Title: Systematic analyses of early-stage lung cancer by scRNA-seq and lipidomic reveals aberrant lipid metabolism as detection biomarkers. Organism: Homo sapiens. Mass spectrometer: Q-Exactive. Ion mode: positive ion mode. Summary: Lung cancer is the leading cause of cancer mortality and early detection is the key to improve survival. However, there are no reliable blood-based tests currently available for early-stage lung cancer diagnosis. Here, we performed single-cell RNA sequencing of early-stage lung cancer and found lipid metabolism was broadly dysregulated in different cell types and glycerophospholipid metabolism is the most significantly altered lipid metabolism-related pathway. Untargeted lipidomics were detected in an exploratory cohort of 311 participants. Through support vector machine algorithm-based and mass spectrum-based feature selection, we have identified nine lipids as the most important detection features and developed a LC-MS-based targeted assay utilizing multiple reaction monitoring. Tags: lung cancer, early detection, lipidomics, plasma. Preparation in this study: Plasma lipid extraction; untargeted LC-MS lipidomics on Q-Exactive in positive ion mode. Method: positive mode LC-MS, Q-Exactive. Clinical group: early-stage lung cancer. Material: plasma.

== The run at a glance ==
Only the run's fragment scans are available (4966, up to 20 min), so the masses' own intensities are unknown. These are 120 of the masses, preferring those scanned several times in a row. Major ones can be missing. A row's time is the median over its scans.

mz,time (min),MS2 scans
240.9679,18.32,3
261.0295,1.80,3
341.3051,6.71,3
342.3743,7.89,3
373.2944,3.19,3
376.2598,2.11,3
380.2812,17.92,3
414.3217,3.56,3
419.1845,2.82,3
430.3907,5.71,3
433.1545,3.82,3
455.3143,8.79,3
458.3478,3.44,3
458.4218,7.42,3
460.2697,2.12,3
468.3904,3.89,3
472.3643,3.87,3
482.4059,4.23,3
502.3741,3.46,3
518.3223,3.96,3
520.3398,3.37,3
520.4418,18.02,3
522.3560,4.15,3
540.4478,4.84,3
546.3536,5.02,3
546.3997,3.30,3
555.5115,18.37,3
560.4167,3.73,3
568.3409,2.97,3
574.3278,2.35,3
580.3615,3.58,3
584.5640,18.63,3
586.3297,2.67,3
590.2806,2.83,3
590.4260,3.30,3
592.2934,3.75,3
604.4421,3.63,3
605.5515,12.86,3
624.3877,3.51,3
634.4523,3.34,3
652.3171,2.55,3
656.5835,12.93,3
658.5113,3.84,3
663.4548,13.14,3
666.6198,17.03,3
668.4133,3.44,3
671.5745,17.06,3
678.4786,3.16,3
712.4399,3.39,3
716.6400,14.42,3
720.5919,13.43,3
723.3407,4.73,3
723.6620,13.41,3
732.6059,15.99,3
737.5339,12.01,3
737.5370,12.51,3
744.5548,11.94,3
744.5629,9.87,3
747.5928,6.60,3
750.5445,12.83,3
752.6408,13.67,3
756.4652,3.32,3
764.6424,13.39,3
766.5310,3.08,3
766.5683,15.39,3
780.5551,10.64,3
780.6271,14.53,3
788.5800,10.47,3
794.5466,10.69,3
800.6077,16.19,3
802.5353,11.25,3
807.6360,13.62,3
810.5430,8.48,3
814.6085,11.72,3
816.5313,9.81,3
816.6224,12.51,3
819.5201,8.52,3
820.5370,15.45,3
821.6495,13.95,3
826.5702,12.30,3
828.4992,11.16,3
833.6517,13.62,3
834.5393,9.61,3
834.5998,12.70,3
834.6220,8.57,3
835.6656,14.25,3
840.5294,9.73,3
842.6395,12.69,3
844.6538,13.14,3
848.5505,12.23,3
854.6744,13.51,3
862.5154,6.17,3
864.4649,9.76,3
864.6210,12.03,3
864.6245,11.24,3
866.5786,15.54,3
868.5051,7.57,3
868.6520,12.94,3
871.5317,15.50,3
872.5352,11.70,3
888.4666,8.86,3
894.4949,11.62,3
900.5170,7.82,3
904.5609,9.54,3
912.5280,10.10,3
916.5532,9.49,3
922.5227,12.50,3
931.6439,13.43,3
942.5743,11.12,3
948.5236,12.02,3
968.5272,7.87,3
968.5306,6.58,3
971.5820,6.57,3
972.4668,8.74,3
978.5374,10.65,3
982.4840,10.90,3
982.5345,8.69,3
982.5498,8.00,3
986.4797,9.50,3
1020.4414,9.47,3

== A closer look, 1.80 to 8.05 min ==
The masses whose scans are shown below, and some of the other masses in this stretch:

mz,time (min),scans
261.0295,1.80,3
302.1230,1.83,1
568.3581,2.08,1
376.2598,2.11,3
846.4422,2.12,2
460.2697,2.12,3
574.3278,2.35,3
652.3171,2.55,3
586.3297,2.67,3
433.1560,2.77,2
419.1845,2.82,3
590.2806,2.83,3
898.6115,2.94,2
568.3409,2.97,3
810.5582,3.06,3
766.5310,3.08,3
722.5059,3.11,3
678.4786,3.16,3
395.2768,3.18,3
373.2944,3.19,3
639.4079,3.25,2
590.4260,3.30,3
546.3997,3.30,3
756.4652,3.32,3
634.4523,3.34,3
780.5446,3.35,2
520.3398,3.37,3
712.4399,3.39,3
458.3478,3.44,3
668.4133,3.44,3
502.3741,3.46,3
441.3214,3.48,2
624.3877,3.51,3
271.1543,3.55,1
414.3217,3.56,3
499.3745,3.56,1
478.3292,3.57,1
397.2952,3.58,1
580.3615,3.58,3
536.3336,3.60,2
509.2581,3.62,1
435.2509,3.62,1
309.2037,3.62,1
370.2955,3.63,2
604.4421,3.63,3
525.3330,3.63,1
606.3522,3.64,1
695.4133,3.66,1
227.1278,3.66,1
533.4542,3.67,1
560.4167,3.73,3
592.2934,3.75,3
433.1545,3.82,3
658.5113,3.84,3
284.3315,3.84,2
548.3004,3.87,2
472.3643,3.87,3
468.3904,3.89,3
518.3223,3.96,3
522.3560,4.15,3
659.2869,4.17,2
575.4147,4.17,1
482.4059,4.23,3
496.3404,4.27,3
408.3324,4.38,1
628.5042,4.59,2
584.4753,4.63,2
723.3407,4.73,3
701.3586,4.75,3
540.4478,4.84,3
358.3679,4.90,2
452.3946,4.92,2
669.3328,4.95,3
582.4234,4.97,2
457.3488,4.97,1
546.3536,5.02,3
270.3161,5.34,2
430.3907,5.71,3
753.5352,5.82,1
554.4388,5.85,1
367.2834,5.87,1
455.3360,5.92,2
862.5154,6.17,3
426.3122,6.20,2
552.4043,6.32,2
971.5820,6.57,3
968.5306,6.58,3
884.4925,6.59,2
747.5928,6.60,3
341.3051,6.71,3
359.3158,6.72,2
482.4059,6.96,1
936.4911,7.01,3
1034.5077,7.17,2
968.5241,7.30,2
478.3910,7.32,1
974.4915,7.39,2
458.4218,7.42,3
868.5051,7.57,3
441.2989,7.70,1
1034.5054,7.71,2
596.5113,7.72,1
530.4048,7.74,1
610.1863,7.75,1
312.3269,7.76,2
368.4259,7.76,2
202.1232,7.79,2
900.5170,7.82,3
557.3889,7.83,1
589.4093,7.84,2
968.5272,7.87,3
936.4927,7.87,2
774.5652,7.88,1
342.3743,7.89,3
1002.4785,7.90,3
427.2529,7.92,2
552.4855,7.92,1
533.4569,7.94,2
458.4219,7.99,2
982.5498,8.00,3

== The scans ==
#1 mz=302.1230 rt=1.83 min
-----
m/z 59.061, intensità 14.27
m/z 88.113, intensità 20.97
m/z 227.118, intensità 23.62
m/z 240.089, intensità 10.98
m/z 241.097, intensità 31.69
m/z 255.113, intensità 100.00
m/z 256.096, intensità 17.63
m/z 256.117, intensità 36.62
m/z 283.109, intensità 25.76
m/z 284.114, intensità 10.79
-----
C16H17N2O4+; most likely C16H16N2O4 as [M+H]+. No structure assigned. The selected precursor is its M+1 isotope peak.

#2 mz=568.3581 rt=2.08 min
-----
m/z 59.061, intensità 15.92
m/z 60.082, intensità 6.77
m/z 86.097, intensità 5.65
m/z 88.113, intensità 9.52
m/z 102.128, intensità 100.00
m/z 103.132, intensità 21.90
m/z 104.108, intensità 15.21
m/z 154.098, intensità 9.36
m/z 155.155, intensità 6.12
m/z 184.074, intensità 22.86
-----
Tentative composition C27H55NO9P+. Likely class: Glycerophospholipids. This scan alone may not settle the call.
Assigned peaks:
  60.082 C3H10N+
  86.097 C5H12N+
  88.113 C5H14N+
  102.128 C6H16N+
  104.108 C5H14NO+
  184.074 C5H15NO4P+

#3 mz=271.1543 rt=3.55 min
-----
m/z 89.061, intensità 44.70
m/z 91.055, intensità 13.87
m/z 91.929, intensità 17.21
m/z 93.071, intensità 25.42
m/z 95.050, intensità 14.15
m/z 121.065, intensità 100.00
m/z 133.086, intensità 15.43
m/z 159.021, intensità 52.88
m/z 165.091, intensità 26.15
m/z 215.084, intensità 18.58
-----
Tentatively 2-[2-[2-(2-phenoxyethoxy)ethoxy]ethoxy]ethanol, OCCOCCOCCOCCOc1ccccc1 (C14H22O5, [M+H]+). Likely class: Phenol ethers.
Candidates for C14H22O5 [M+H]+, with the chance of each:
  70% 2-[2-[2-(2-phenoxyethoxy)ethoxy]ethoxy]ethanol, OCCOCCOCCOCCOc1ccccc1
  30% none of these
Assigned peaks:
  89.061 C4H9O2+ (C10H14O3 lost)
  91.055 C7H7+ (C7H16O5 lost)
  93.071 C7H9+ (C7H14O5 lost)
  95.050 C6H7O+ (C8H16O4 lost)
  121.065 C8H9O+ (C6H14O4 lost)
  133.086 C6H13O3+ (C8H10O2 lost)
  165.091 C10H13O2+ (C4H10O3 lost)

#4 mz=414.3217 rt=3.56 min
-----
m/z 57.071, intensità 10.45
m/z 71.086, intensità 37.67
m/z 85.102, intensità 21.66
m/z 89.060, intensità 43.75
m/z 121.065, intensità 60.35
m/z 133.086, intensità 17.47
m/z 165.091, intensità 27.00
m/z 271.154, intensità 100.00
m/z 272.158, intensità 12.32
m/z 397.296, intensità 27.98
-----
C23H44NO5+; most likely C23H40O5 as [M+NH4]+. No structure assigned.
Assigned peaks:
  57.071 C4H9+
  71.086 C5H11+
  85.102 C6H13+
  121.065 C8H9O+
  165.091 C10H13O2+
  271.154 C14H23O5+ (C9H21N lost)
  397.296 C23H41O5+ (NH3 lost)

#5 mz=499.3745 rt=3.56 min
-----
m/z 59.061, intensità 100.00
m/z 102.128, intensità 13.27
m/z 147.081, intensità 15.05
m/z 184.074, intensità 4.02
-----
Tentative composition C27H51N2O6+. Another ion of the same compound would help confirm this.
Assigned peaks:
  59.061 C2H7N2+
  102.128 C6H16N+
  147.081 C10H11O+

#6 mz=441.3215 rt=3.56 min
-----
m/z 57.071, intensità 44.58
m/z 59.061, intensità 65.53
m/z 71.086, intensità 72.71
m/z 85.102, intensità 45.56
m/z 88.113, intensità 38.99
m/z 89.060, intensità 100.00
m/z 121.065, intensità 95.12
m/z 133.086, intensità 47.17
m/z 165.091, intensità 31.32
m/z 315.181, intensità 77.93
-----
[M+H]+ of C25H44O6; a weak lead is CCCCCCC(C)(C)c1ccc(OCCOCCOCCOCCOCCO)cc1 or something close to it. Likely class: Benzene and substituted derivatives.
Candidates for C25H44O6 [M+H]+, with the chance of each:
  19% CCCCCCC(C)(C)c1ccc(OCCOCCOCCOCCOCCO)cc1
  13% CCCCCCCCCc1ccc(OCCOCCOCCOCCOCCO)cc1
  68% none of these
Assigned peaks:
  57.071 C4H9+
  71.086 C5H11+
  85.102 C6H13+
  121.065 C8H9O+
  165.091 C10H13O2+
  315.181 C16H27O6+ (C9H18 lost)

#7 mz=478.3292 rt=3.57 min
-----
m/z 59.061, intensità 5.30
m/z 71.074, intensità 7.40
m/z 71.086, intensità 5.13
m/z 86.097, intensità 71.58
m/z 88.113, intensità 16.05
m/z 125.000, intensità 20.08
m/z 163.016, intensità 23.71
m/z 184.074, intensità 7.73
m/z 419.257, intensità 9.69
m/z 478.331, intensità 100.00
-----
Likely the lipid LPC 16:0 (C24H50NO7P, [M+H-H2O]+).
Assigned peaks:
  71.086 C5H11+
  86.097 C5H12N+
  88.113 C5H14N+
  125.000 C2H6O4P+
  163.016 C5H8O4P+
  184.074 C5H15NO4P+
  419.257 C21H40O6P+ (C3H9N lost)
  478.331 C24H49NO6P+ (precursor)

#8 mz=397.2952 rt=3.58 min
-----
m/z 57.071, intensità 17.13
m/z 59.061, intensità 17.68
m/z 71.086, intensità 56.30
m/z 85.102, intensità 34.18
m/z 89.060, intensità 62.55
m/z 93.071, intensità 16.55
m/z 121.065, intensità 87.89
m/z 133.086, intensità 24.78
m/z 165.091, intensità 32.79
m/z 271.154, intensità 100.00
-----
Comes out with scan 4, and together they fit one molecule, C23H40O5, as [M+NH4]+ there and [M+H]+ here. So this ion is probably C23H41O5+.
Candidates for C23H40O5 [M+H]+, with the chance of each:
  8% CCCCCCC(C)(C)c1ccc(OCCOCCOCCOCCO)cc1
  7% nonoxynol 4, CCCCCCCCCc1ccc(OCCOCCOCCOCCO)cc1
  85% none of these
Assigned peaks:
  57.071 C4H9+
  71.086 C5H11+
  85.102 C6H13+
  93.071 C7H9+
  121.065 C8H9O+
  165.091 C10H13O2+
  271.154 C14H23O5+ (C9H18 lost)

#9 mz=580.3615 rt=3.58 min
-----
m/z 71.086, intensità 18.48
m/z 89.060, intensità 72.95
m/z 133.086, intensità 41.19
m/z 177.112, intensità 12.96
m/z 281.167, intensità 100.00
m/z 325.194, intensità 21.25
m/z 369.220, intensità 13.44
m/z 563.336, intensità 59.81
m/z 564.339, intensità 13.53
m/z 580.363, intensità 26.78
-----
Tentative composition C28H55NO9P+. This scan alone may not settle the call.
Assigned peaks:
  71.086 C5H11+
  89.060 C4H9O2+
  133.086 C6H13O3+
  177.112 C8H17O4+
  563.336 C28H52O9P+ (NH3 lost)
  580.363 C28H55NO9P+ (precursor)

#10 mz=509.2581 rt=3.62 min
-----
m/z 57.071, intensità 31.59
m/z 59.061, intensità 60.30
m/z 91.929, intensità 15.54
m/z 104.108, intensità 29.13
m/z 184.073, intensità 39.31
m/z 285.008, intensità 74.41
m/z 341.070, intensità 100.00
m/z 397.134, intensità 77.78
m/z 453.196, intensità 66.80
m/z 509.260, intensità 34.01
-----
Neutral losses: C4H8 to 453.196. By mass alone: 104.108 C5H14NO+, 59.061 C2H7N2+, 57.071 C4H9+. Often a marker: 104.108 (choline); isomers are possible.

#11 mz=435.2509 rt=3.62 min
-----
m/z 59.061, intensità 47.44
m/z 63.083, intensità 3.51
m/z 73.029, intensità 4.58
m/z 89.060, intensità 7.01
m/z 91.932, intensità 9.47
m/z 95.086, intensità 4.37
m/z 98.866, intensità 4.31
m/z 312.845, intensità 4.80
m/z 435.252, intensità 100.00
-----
Elutes with scan 4, and together they fit one molecule, C23H40O5, as [M+NH4]+ there and [M+K]+ here. That would make the ion C23H40KO5+.

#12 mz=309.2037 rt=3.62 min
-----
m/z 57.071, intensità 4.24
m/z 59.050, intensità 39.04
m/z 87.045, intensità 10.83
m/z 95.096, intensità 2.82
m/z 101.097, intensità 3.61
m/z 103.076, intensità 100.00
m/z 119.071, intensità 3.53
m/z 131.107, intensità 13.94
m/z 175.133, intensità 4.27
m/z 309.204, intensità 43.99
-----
Tentatively 2,2,4-Trimethyl-1,3-pentadienol diisobutyrate, CC(C)C(=O)OCC(C)(C)C(OC(=O)C(C)C)C(C)C (C16H30O4, [M+Na]+). Another ion of the same compound would help confirm this.
Assigned peaks:
  57.071 C4H9+
  59.050 C3H7O+
  87.045 C4H7O2+
  103.076 C5H11O2+
  131.107 C7H15O2+ (C9H15NaO2 lost)
  175.133 C9H19O3+ (C7H11NaO lost)
  309.204 C16H30NaO4+ (precursor)

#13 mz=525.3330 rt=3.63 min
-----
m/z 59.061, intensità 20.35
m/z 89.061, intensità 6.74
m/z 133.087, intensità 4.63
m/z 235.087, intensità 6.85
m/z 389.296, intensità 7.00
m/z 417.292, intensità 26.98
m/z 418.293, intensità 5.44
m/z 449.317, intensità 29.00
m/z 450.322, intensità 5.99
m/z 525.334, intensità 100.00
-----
By mass alone: 89.061 C4H9O2+, 59.061 C2H7N2+. Often a marker: 89.061 (polyethylene glycol unit); isomers are possible.

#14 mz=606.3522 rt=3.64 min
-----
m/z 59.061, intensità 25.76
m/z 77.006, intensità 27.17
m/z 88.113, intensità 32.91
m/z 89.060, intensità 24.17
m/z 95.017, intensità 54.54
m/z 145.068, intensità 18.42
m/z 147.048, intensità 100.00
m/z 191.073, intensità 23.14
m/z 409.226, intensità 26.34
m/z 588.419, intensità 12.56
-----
By mass alone: 89.060 C4H9O2+, 88.113 C5H14N+, 59.061 C2H7N2+. Often a marker: 89.060 (polyethylene glycol unit); isomers are possible.

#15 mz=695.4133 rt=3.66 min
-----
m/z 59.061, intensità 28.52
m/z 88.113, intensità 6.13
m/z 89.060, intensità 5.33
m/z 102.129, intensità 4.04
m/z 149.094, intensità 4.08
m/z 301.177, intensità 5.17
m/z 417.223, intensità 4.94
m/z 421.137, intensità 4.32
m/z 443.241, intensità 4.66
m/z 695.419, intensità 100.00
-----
By mass alone: 102.129 C6H16N+, 89.060 C4H9O2+, 88.113 C5H14N+, 59.061 C2H7N2+. Often a marker: 89.060 (polyethylene glycol unit); isomers are possible.

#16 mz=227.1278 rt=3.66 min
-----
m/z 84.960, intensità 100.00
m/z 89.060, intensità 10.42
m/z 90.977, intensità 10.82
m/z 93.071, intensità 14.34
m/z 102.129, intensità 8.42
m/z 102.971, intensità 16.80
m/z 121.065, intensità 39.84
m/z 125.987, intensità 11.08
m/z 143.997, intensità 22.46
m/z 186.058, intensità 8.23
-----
Tentative composition C12H19O4+. Some main peaks are unassigned, so the spectrum may be mixed.

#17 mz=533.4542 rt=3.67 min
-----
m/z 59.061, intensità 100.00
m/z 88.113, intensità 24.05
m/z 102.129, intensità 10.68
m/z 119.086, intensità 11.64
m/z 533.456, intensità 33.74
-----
Composition C32H62NaO4+; not identified further. Another ion of the same compound would help confirm this. Some main peaks are unassigned, so the spectrum may be mixed.

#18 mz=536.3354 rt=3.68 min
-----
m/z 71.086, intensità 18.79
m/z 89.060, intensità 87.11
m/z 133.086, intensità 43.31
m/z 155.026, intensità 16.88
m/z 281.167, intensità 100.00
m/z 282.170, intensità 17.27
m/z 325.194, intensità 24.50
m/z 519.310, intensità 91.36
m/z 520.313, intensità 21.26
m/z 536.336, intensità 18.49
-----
Neutral losses: NH3 to 519.310. By mass alone: 89.060 C4H9O2+, 71.086 C5H11+. Often a marker: 89.060 (polyethylene glycol unit); isomers are possible.

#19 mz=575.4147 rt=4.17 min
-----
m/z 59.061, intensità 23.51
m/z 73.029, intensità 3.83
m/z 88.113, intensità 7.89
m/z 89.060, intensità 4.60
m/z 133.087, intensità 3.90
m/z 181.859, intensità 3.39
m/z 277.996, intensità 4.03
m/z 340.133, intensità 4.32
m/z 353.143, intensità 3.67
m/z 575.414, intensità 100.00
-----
Composition C29H60NaO9+; not identified further. Another ion of the same compound would help confirm this.

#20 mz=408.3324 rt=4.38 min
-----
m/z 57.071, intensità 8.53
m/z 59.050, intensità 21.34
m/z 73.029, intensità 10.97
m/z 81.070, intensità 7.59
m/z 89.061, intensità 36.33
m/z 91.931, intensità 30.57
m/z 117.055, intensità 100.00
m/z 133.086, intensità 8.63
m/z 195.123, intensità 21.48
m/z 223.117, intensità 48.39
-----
[M+NH4]+ of C21H42O6; a weak lead is methyl 2-[2-[2-(2-dodecoxyethoxy)ethoxy]ethoxy]acetate, CCCCCCCCCCCCOCCOCCOCCOCC(=O)OC or something close to it.
Assigned peaks:
  57.071 C4H9+
  59.050 C3H7O+
  73.029 C3H5O2+
  81.070 C6H9+
  117.055 C5H9O3+
  195.123 C8H19O5+
  223.117 C9H19O6+ (C12H27N lost)

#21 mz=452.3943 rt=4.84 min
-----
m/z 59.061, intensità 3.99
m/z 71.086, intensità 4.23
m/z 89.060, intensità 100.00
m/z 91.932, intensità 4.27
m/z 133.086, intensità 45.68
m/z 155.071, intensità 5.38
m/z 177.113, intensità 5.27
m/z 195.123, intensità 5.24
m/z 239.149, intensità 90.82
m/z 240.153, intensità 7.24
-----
Likely CCCCCCCCCCCCCCOCCOCCOCCOCCOCCO or a close isomer (C24H50O6, [M+NH4]+). Likely class: Organooxygen compounds.
Assigned peaks:
  71.086 C5H11+
  155.071 C8H11O3+
  195.123 C8H19O5+
  239.149 C10H23O6+

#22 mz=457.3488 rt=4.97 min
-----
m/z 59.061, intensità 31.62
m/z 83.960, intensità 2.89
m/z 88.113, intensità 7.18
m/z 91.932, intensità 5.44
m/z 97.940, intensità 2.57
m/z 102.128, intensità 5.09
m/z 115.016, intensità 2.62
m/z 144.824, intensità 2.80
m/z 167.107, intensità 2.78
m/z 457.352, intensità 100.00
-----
Comes out with scan 21, and together they fit one molecule, C24H50O6, as [M+NH4]+ there and [M+Na]+ here. So this ion is probably C24H50NaO6+.

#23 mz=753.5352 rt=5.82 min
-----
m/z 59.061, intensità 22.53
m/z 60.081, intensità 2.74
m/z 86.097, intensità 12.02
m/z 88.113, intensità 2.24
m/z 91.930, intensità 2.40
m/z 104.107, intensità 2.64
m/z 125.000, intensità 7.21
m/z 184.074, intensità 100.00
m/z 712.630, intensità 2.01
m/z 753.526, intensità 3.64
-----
By mass alone: 86.097 C5H12N+, 59.061 C2H7N2+.

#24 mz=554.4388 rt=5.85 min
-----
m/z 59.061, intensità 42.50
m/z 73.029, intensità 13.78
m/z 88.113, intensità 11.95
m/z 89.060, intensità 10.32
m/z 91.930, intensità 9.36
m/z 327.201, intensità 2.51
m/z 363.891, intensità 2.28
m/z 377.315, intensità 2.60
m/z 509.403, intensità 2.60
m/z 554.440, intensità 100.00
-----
By mass alone: 89.060 C4H9O2+, 88.113 C5H14N+, 73.029 C3H5O2+, 59.061 C2H7N2+. Often a marker: 89.060 (polyethylene glycol unit); isomers are possible.

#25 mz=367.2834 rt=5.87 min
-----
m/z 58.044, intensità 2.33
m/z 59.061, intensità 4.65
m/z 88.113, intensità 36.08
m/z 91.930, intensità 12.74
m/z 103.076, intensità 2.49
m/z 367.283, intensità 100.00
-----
By mass alone: 88.113 C5H14N+, 59.061 C2H7N2+.

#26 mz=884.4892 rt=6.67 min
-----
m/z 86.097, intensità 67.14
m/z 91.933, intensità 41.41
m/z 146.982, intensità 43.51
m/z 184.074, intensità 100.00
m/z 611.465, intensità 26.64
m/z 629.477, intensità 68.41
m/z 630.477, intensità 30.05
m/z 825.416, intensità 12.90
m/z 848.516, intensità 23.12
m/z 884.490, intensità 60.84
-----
Neutral losses: HCl to 848.516, C3H9N to 825.416. By mass alone: 86.097 C5H12N+.

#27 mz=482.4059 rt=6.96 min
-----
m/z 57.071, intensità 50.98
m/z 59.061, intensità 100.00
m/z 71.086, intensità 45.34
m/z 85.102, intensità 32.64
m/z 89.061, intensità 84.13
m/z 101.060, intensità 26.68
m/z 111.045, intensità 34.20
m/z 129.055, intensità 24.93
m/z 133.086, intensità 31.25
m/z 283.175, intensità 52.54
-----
C25H56NO7+; most likely C25H52O7 as [M+NH4]+. No structure assigned. Likely class: Organooxygen compounds. This scan alone may not settle the call.
Candidates for C25H52O7 [M+NH4]+, with the chance of each:
  23% CCCCCCCCCCCCCOCCOCCOCCOCCOCCOCCO
  6% CC(C)CCCCCCCCCCOCCOCCOCCOCCOCCOCCO
  71% none of these
Assigned peaks:
  57.071 C4H9+
  71.086 C5H11+
  85.102 C6H13+
  101.060 C5H9O2+
  111.045 C6H7O2+
  129.055 C6H9O3+
  283.175 C12H27O7+ (C13H29N lost)

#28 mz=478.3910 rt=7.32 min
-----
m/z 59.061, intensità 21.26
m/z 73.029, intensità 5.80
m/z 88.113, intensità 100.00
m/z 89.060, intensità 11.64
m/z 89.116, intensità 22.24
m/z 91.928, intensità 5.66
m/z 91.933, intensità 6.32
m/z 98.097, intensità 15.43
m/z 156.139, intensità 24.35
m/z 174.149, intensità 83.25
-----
Tentative composition C29H52NO4+.
Assigned peaks:
  73.029 C3H5O2+
  88.113 C5H14N+
  98.097 C6H12N+
  156.139 C9H18NO+
  174.149 C9H20NO2+

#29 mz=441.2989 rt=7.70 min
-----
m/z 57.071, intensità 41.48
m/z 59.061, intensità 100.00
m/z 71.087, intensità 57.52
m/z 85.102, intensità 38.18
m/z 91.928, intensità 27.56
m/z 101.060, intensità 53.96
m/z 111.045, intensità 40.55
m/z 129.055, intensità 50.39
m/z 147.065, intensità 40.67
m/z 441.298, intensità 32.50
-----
Composition C26H42NaO4+; not identified further. Likely class: Benzene and substituted derivatives. Another ion of the same compound would help confirm this.
Assigned peaks:
  57.071 C4H9+
  71.087 C5H11+
  85.102 C6H13+
  101.060 C5H9O2+
  111.045 C6H7O2+
  129.055 C6H9O3+
  147.065 C6H11O4+
  441.298 C26H42NaO4+ (precursor)

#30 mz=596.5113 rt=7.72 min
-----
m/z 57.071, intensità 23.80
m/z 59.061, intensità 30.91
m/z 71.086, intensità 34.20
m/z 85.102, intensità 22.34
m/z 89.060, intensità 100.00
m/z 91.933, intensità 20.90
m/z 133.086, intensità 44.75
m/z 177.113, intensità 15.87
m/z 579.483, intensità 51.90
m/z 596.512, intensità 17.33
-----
[M+NH4]+ of C32H66O8; a weak lead is CCCCCCCCCCCCCCCCCCOCCOCCOCCOCCOCCOCCOCCO or something close to it. Likely class: Organooxygen compounds.
Assigned peaks:
  57.071 C4H9+
  71.086 C5H11+
  85.102 C6H13+
  579.483 C32H67O8+ (NH3 lost)
  596.512 C32H70NO8+ (precursor)

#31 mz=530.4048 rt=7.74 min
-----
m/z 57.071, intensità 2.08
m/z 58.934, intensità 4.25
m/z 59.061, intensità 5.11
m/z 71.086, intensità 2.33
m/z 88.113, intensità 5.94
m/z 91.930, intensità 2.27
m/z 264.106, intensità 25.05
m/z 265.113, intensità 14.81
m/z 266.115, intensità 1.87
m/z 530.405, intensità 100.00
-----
By mass alone: 88.113 C5H14N+, 71.086 C5H11+, 59.061 C2H7N2+, 57.071 C4H9+.

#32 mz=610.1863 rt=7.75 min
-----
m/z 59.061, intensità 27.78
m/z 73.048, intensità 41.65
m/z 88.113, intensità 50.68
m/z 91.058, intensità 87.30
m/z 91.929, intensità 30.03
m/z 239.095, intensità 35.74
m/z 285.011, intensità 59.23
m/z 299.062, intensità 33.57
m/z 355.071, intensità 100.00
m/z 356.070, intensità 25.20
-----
Likely siloxane background ion.

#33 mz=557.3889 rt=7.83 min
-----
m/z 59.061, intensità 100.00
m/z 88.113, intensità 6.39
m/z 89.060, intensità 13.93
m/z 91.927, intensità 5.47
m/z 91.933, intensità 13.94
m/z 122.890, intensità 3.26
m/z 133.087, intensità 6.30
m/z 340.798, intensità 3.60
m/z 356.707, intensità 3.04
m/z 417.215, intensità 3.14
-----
Tentative composition C27H57O11+. This spectrum alone may not be enough to confirm it. Some main peaks are unassigned, so the spectrum may be mixed.

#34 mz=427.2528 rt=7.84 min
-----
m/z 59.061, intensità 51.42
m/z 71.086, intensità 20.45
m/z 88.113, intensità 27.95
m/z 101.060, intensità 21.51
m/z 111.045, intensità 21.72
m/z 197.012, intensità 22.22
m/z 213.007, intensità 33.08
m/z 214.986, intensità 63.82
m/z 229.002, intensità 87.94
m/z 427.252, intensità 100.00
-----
By mass alone: 88.113 C5H14N+, 71.086 C5H11+, 59.061 C2H7N2+.

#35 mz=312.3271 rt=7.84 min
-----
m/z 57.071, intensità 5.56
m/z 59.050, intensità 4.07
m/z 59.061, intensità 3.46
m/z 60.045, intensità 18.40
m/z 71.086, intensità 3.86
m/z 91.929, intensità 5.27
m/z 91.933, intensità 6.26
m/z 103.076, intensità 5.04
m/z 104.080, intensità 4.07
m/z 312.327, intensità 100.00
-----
Composition C20H42NO+; not identified further. This scan alone may not settle the call.

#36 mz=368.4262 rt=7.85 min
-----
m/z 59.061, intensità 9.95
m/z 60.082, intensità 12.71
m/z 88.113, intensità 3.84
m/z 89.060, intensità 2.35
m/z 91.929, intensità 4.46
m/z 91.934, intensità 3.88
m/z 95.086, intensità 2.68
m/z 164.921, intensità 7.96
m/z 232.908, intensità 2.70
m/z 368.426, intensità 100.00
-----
[M]+ of C25H54N; a weak lead is docosyl(trimethyl)azanium, CCCCCCCCCCCCCCCCCCCCCC[N+](C)(C)C or something close to it.

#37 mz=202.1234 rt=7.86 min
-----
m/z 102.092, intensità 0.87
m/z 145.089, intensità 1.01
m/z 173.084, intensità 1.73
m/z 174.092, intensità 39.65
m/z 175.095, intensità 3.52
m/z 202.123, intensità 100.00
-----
Tentatively 6-ethoxy-2,4-dimethylquinoline, CCOc1ccc2nc(C)cc(C)c2c1 (C13H15NO, [M+H]+).
Candidates for C13H15NO [M+H]+, with the chance of each:
  67% 6-ethoxy-2,4-dimethylquinoline, CCOc1ccc2nc(C)cc(C)c2c1
  33% none of these
Assigned peaks:
  174.092 C11H12NO+ (C2H4 lost)
  202.123 C13H16NO+ (precursor)

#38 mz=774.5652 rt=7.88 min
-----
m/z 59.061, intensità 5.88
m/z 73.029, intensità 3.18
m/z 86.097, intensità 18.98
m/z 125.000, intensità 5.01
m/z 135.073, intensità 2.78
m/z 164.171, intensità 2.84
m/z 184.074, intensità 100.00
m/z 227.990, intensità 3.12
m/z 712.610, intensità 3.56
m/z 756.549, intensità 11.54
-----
C42H81NO9P+; most likely C42H80NO9P as [M+H]+. No structure assigned. Likely class: Glycerophospholipids.
Assigned peaks:
  86.097 C5H12N+
  125.000 C2H6O4P+
  184.074 C5H15NO4P+

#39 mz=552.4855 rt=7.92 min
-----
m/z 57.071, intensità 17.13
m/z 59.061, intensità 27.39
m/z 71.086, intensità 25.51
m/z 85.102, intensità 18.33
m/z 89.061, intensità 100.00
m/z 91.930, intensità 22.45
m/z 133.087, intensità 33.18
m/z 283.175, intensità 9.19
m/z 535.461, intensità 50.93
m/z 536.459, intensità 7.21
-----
[M+NH4]+ of C30H62O7; a weak lead is CCCCCCCCCCCCCCCCCCOCCOCCOCCOCCOCCOCCO or something close to it. Likely class: Organooxygen compounds.
Assigned peaks:
  57.071 C4H9+
  71.086 C5H11+
  85.102 C6H13+
  283.175 C12H27O7+
  535.461 C30H63O7+ (NH3 lost)
  536.459 C29H62NO7+ (CH4 lost)

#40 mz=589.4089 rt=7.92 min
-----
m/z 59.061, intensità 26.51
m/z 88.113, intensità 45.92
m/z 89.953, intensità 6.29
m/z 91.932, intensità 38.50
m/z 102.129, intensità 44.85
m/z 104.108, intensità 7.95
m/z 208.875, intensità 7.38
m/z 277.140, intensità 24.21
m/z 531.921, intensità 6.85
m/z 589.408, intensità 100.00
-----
Tentative composition C33H58NaO7+. Another ion of the same compound would help confirm this. Some main peaks are unassigned, so the spectrum may be mixed.

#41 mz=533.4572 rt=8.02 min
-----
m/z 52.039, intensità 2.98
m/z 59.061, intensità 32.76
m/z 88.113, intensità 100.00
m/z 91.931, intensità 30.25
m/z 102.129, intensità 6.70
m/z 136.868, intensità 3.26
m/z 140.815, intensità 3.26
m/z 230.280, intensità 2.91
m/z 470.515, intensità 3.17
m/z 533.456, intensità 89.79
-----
Composition C32H62NaO4+; not identified further. Another ion of the same compound would help confirm this. Some main peaks are unassigned, so the spectrum may be mixed.

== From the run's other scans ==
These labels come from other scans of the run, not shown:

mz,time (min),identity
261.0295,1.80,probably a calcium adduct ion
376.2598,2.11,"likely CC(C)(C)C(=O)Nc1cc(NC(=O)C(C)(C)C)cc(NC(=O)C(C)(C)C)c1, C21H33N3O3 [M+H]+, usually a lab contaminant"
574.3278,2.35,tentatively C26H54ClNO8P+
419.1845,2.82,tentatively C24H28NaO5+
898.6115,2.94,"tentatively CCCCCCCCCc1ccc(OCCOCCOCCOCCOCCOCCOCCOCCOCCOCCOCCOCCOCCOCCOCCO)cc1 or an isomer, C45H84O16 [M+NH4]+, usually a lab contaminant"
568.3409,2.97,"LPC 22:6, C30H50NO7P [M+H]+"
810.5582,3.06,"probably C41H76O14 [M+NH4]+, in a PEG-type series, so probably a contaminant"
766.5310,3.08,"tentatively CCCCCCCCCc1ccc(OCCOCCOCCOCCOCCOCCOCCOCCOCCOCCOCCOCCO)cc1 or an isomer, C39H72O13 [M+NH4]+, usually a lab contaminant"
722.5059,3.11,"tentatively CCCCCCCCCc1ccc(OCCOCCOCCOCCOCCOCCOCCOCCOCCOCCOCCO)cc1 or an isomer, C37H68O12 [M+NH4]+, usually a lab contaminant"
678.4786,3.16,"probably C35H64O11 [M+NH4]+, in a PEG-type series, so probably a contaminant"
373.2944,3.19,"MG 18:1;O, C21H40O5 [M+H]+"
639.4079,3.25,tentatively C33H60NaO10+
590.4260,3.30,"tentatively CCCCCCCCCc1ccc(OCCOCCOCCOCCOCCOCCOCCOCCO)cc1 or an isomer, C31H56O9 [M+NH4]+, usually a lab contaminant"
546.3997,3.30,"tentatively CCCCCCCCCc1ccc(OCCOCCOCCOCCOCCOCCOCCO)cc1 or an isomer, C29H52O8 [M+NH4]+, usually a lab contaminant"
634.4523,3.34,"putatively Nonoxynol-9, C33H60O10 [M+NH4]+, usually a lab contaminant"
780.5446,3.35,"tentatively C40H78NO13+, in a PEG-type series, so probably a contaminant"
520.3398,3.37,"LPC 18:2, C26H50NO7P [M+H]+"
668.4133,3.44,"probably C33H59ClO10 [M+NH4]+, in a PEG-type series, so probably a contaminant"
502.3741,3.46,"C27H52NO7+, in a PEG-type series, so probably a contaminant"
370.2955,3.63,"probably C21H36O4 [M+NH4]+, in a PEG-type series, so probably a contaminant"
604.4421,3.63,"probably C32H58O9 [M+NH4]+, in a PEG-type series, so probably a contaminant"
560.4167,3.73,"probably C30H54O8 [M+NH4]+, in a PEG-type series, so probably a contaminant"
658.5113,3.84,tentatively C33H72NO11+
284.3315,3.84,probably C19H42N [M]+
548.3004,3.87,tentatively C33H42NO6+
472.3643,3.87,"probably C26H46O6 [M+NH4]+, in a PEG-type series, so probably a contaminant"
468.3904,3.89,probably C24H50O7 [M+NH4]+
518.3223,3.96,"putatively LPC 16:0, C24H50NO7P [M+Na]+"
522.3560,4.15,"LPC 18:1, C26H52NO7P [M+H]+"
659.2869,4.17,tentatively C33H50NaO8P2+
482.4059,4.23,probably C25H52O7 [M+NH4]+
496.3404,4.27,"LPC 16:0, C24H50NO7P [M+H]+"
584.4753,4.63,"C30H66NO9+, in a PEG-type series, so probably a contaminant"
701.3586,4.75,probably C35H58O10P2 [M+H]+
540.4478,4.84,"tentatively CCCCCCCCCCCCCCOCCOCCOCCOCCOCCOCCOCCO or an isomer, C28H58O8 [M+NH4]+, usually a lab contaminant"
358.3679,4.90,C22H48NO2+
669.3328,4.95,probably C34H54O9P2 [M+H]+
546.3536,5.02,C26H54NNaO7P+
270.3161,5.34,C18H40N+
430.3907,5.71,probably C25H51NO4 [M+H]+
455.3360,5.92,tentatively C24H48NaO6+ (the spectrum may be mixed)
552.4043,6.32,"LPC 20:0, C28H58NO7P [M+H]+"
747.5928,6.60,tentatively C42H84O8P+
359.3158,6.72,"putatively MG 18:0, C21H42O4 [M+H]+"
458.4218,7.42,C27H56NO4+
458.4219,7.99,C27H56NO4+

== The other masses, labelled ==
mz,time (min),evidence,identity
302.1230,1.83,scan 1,perhaps an isotope peak of C16H17N2O4+
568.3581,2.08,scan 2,tentatively C27H55NO9P+
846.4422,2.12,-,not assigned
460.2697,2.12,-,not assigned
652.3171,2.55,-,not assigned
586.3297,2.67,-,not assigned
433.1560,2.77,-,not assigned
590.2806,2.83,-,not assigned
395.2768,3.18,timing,probably [M+Na]+ of the molecule that gives 373.2944 (MG 18:1;O)
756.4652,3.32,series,"likely a PEG-type polymer or detergent, one of a series 44.026 Da apart in neutral mass"
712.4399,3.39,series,"likely a PEG-type polymer or detergent, one of a series 44.026 Da apart in neutral mass"
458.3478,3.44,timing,"probably [M+NH4]+ of the molecule that gives 441.3214 (tentatively CCCCCCC(C)(C)c1ccc(OCCOCCOCCOCCOCCO)cc1 or an isomer), usually a lab contaminant"
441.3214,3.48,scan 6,"tentatively CCCCCCC(C)(C)c1ccc(OCCOCCOCCOCCOCCO)cc1 or an isomer, C25H44O6 [M+H]+, usually a lab contaminant"
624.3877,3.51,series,"likely a PEG-type polymer or detergent, one of a series 44.026 Da apart in neutral mass"
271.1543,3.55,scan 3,"tentatively 2-[2-[2-(2-phenoxyethoxy)ethoxy]ethoxy]ethanol, C14H22O5 [M+H]+, usually a lab contaminant"
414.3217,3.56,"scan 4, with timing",probably [M+NH4]+ of the molecule that gives 397.2952 (C23H40O5)
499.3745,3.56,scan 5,tentatively C27H51N2O6+
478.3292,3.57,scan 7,"likely LPC 16:0, C24H50NO7P [M+H-H2O]+"
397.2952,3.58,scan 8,probably C23H40O5 [M+H]+
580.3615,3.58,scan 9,"tentatively C28H55NO9P+, in a PEG-type series, so probably a contaminant"
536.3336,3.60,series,"likely a PEG-type polymer or detergent, one of a series 44.026 Da apart in neutral mass"
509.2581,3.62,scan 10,not assigned
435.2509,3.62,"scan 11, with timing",probably [M+K]+ of the molecule that gives 397.2952 (C23H40O5)
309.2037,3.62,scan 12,"tentatively 2,2,4-Trimethyl-1,3-pentadienol diisobutyrate, C16H30O4 [M+Na]+, usually a lab contaminant"
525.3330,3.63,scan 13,not assigned
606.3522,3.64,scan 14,not assigned
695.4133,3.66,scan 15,not assigned
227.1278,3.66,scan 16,tentatively C12H19O4+ (the spectrum may be mixed)
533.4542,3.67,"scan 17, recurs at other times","probably C32H62NaO4+ (the spectrum may be mixed) (perhaps background, or a peak's tail)"
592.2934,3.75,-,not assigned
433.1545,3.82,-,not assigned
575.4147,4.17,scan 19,probably C29H60NaO9+
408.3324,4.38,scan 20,"tentatively methyl 2-[2-[2-(2-dodecoxyethoxy)ethoxy]ethoxy]acetate or an isomer, C21H42O6 [M+NH4]+, usually a lab contaminant"
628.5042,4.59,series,"likely a PEG-type polymer or detergent, one of a series 44.026 Da apart in neutral mass"
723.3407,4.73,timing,probably [M+Na]+ of the molecule that gives 701.3586 (C35H58O10P2)
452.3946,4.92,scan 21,"likely CCCCCCCCCCCCCCOCCOCCOCCOCCOCCO or an isomer, C24H50O6 [M+NH4]+, usually a lab contaminant"
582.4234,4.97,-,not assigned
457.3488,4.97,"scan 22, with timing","probably [M+Na]+ of the molecule that gives 452.3946 (likely CCCCCCCCCCCCCCOCCOCCOCCOCCOCCO or an isomer), usually a lab contaminant"
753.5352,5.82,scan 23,not assigned
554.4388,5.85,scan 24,not assigned
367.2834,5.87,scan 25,not assigned
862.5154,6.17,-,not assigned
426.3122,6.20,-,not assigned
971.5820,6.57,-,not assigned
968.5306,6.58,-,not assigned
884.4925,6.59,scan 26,not assigned
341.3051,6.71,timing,probably [M+H-H2O]+ of the molecule that gives 359.3158 (putatively MG 18:0)
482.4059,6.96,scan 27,probably C25H52O7 [M+NH4]+
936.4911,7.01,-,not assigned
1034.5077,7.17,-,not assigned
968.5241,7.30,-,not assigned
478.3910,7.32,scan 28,tentatively C29H52NO4+
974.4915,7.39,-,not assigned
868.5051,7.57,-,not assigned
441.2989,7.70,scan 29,probably C26H42NaO4+
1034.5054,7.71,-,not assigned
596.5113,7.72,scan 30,"tentatively CCCCCCCCCCCCCCCCCCOCCOCCOCCOCCOCCOCCOCCO or an isomer, C32H66O8 [M+NH4]+, usually a lab contaminant"
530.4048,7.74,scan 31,not assigned
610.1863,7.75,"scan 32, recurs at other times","probably a siloxane background ion (perhaps background, or a peak's tail)"
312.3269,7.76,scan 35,probably C20H42NO+
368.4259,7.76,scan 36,"tentatively docosyl(trimethyl)azanium or an isomer, C25H54N [M]+, usually a lab contaminant"
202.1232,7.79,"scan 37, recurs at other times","tentatively 6-ethoxy-2,4-dimethylquinoline, C13H15NO [M+H]+ (perhaps background, or a peak's tail)"
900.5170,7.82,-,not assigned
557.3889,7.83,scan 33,tentatively C27H57O11+ (the spectrum may be mixed)
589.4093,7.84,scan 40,tentatively C33H58NaO7+ (the spectrum may be mixed)
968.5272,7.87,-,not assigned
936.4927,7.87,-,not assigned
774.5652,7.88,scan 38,probably C42H80NO9P [M+H]+
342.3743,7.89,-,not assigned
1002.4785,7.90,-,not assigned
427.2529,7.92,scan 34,not assigned
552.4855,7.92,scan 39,"tentatively CCCCCCCCCCCCCCCCCCOCCOCCOCCOCCOCCOCCO or an isomer, C30H62O7 [M+NH4]+, usually a lab contaminant"
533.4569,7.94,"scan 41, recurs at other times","probably C32H62NaO4+ (the spectrum may be mixed) (perhaps background, or a peak's tail)"
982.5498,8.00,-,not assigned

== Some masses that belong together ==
- At 3.19 min, 2 masses probably come from one molecule, MG 18:1;O (C21H40O5): 373.2944 [M+H]+ and 395.2768 [M+Na]+.
- At 3.48 min, 2 masses probably come from one molecule, tentatively CCCCCCC(C)(C)c1ccc(OCCOCCOCCOCCOCCO)cc1 or an isomer (C25H44O6), usually a lab contaminant: 441.3214 [M+H]+ and 458.3478 [M+NH4]+.
- At 3.58 min, 3 masses probably come from one molecule, C23H40O5: 397.2952 [M+H]+, 414.3217 [M+NH4]+ and 435.2509 [M+K]+.
- At 4.75 min, 2 masses probably come from one molecule, C35H58O10P2: 701.3586 [M+H]+ and 723.3407 [M+Na]+.
- At 4.92 min, 2 masses probably come from one molecule, likely CCCCCCCCCCCCCCOCCOCCOCCOCCOCCO or an isomer (C24H50O6), usually a lab contaminant: 452.3946 [M+NH4]+ and 457.3488 [M+Na]+.
- At 6.72 min, 2 masses probably come from one molecule, putatively MG 18:0 (C21H42O4): 359.3158 [M+H]+ and 341.3051 [M+H-H2O]+.